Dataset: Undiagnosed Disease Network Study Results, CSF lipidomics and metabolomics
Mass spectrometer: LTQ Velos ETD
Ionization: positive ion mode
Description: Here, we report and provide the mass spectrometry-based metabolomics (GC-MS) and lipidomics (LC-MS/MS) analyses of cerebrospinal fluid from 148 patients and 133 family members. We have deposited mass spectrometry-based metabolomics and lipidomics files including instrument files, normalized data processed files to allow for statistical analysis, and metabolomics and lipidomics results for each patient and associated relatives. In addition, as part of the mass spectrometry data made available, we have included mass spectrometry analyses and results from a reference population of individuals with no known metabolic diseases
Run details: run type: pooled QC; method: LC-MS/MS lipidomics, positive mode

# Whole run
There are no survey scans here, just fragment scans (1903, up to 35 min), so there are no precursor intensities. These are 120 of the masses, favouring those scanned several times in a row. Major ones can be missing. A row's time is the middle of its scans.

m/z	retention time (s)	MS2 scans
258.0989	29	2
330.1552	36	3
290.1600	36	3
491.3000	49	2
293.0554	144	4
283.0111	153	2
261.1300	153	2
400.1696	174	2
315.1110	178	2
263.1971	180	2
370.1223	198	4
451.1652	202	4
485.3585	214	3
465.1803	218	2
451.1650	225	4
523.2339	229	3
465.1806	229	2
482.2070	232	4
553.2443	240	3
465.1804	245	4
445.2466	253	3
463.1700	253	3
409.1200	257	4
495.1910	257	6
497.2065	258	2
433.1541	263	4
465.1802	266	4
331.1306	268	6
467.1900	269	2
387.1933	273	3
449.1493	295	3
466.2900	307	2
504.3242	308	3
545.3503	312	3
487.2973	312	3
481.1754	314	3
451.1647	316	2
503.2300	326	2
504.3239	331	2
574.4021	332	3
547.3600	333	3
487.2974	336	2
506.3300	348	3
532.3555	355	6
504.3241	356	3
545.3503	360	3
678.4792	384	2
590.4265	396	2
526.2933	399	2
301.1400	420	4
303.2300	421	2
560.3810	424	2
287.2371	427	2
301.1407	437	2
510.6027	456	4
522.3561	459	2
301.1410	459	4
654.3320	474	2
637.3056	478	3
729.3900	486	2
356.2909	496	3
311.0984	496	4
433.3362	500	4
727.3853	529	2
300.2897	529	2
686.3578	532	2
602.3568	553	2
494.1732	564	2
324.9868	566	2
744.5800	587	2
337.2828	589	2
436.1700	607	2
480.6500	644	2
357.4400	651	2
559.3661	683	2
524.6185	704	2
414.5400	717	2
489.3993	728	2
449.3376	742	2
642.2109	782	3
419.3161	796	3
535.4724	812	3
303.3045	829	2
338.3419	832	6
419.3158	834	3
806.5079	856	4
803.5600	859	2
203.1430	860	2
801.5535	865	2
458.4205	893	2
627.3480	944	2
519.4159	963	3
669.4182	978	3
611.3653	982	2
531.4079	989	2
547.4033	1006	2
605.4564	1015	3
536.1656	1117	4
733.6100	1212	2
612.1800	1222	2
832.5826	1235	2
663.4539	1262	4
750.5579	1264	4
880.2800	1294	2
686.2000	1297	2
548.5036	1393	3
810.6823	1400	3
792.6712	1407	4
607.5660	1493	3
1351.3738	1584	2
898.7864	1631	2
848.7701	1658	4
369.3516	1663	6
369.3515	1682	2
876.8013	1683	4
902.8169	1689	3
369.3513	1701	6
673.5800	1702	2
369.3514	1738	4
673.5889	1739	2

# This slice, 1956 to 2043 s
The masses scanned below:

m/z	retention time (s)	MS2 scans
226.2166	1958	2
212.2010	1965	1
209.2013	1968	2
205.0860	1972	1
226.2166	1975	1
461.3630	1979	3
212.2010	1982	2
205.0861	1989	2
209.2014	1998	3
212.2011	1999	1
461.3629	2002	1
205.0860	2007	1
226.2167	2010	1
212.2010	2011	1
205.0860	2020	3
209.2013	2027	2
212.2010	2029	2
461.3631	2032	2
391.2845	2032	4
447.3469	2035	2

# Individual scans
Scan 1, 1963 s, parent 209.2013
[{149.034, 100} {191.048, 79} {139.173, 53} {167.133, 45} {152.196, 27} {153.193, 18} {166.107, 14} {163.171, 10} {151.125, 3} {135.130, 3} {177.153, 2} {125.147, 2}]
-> Reads as siloxane background ion. This scan alone may not settle the call.

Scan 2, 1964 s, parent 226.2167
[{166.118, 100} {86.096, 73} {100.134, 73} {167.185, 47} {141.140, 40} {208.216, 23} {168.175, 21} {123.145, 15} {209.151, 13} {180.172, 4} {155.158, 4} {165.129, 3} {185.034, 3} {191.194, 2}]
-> Fragments: 168.175 C11H22N+, 86.096 C5H12N+. Tentative composition C14H28NO+. Some main peaks are unassigned, so the spectrum may be mixed.

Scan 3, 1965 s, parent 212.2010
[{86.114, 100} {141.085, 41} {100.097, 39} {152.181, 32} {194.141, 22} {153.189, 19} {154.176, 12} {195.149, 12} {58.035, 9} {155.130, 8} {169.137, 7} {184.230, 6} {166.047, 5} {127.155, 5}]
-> Tentative composition C13H26NO+. Some main peaks are unassigned, so the spectrum may be mixed.

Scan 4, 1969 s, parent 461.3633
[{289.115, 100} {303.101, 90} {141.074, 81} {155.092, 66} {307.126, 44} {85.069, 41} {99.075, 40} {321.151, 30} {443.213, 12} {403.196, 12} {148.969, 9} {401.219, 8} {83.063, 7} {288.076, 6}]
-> Tentative composition C29H49O4+. This scan alone may not settle the call. Some main peaks are unassigned, so the spectrum may be mixed.

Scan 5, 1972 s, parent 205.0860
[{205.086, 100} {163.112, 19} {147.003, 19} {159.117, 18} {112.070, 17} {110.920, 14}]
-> Tentative composition C12H13O3+. This scan alone may not settle the call.

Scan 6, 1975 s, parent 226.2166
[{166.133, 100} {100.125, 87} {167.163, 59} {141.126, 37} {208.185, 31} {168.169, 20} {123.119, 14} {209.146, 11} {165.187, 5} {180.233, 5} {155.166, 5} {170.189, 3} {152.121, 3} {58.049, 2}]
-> Tentative composition C14H28NO+. This scan alone may not settle the call. Some main peaks are unassigned, so the spectrum may be mixed.

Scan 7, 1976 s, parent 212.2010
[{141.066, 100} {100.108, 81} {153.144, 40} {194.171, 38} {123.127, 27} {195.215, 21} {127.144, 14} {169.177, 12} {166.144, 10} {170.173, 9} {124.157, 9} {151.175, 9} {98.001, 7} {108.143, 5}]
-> Tentative composition C13H26NO+. Some main peaks are unassigned, so the spectrum may be mixed.

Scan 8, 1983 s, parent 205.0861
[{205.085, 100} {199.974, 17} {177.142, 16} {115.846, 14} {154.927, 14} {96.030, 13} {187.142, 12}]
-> Composition C12H13O3+; not identified further. This scan alone may not settle the call.

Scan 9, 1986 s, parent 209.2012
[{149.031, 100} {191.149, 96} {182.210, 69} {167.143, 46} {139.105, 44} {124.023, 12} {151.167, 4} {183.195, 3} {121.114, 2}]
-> Tentative composition C13H25N2+. This scan alone may not settle the call. Some main peaks are unassigned, so the spectrum may be mixed.

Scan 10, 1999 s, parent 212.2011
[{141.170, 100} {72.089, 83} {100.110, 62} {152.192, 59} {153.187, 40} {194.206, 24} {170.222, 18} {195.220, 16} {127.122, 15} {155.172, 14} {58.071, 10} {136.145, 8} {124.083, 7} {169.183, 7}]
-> Tentative composition C13H26NO+. Some main peaks are unassigned, so the spectrum may be mixed.

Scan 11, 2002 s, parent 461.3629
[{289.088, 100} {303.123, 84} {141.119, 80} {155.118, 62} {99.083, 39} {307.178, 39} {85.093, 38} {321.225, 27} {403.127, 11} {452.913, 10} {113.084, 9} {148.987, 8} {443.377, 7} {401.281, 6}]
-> Tentative composition C29H49O4+. This ion alone may not settle the call. Some main peaks are unassigned, so the spectrum may be mixed.

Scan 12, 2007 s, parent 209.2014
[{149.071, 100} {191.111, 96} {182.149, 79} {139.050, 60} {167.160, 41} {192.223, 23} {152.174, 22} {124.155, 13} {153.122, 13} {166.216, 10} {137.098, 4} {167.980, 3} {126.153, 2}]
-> Tentative composition C13H25N2+. This scan alone may not settle the call. Some main peaks are unassigned, so the spectrum may be mixed.

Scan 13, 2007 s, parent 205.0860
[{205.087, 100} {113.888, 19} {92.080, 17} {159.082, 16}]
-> Tentative composition C12H13O3+.

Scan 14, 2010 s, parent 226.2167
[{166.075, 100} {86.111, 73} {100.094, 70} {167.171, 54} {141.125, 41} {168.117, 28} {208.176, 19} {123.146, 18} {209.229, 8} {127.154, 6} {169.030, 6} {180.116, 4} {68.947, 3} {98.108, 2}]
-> Tentative composition C14H28NO+. This scan alone may not settle the call. Some main peaks are unassigned, so the spectrum may be mixed.

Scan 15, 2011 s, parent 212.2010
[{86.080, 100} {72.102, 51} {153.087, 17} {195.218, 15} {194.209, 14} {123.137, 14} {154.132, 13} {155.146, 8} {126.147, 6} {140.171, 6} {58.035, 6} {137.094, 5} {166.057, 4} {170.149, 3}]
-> Tentative composition C13H26NO+. Some main peaks are unassigned, so the spectrum may be mixed.

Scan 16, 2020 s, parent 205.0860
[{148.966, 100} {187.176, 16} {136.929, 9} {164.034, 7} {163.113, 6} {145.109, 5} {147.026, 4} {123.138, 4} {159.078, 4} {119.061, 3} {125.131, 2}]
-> Tentative composition C12H13O3+. This scan alone may not settle the call. Some main peaks are unassigned, so the spectrum may be mixed.

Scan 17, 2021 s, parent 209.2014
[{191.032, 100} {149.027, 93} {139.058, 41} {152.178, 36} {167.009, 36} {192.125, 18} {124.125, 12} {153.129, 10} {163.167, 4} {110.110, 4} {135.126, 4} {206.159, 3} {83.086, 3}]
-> Reads as siloxane background ion. This scan alone may not settle the call.

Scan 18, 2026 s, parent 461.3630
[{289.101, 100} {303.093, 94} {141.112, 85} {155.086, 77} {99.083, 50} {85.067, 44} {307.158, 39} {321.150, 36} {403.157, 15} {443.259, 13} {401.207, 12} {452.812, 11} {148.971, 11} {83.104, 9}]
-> Tentative composition C29H49O4+. This ion alone may not settle the call. Some main peaks are unassigned, so the spectrum may be mixed.

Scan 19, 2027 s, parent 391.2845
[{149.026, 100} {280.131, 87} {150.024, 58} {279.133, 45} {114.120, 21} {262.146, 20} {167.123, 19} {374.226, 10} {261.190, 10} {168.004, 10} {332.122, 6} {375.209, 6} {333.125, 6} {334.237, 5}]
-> Tentative composition C24H39O4+. Some main peaks are unassigned, so the spectrum may be mixed.

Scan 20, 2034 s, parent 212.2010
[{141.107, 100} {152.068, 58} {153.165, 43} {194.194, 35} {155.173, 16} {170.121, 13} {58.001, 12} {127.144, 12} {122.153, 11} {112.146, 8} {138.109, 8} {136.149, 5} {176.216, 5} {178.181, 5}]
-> Tentative composition C13H26NO+. Some main peaks are unassigned, so the spectrum may be mixed.

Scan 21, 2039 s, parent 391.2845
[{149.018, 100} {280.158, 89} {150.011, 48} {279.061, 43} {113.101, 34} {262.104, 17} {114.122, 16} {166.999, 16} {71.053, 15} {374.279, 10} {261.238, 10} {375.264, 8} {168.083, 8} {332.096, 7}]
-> Tentative composition C24H39O4+. Some main peaks are unassigned, so the spectrum may be mixed.

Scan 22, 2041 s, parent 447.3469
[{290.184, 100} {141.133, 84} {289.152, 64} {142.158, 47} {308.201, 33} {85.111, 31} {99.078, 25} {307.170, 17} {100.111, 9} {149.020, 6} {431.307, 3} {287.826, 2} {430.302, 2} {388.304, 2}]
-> Tentative composition C28H47O4+. Some main peaks are unassigned, so the spectrum may be mixed.

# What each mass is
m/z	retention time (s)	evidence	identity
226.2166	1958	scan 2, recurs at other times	tentatively C14H28NO+ (the spectrum may be mixed) (perhaps background, or a peak's tail)
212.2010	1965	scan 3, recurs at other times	tentatively C13H26NO+ (the spectrum may be mixed) (perhaps background, or a peak's tail)
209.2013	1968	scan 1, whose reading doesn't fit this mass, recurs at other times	unlabelled (perhaps background, or a peak's tail)
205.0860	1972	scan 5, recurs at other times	tentatively C12H13O3+ (perhaps background, or a peak's tail)
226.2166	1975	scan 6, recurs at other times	tentatively C14H28NO+ (the spectrum may be mixed) (perhaps background, or a peak's tail)
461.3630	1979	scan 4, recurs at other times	tentatively C29H49O4+ (the spectrum may be mixed) (perhaps background, or a peak's tail)
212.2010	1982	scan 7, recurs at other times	tentatively C13H26NO+ (the spectrum may be mixed) (perhaps background, or a peak's tail)
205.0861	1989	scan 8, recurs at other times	probably C12H13O3+ (perhaps background, or a peak's tail)
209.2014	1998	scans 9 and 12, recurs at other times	tentatively C13H25N2+ (the spectrum may be mixed) (perhaps background, or a peak's tail)
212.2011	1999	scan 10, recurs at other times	tentatively C13H26NO+ (the spectrum may be mixed) (perhaps background, or a peak's tail)
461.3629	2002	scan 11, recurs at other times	tentatively C29H49O4+ (the spectrum may be mixed) (perhaps background, or a peak's tail)
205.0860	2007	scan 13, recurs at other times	tentatively C12H13O3+ (perhaps background, or a peak's tail)
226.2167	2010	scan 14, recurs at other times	tentatively C14H28NO+ (the spectrum may be mixed) (perhaps background, or a peak's tail)
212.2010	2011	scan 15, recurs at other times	tentatively C13H26NO+ (the spectrum may be mixed) (perhaps background, or a peak's tail)
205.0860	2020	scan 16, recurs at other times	tentatively C12H13O3+ (the spectrum may be mixed) (perhaps background, or a peak's tail)
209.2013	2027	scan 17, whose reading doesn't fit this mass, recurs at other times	unlabelled (perhaps background, or a peak's tail)
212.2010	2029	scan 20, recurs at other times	tentatively C13H26NO+ (the spectrum may be mixed) (perhaps background, or a peak's tail)
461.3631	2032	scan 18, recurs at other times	tentatively C29H49O4+ (the spectrum may be mixed) (perhaps background, or a peak's tail)
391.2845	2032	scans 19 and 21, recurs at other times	tentatively C24H39O4+ (the spectrum may be mixed) (perhaps background, or a peak's tail)
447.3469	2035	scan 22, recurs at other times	tentatively C28H47O4+ (the spectrum may be mixed) (perhaps background, or a peak's tail)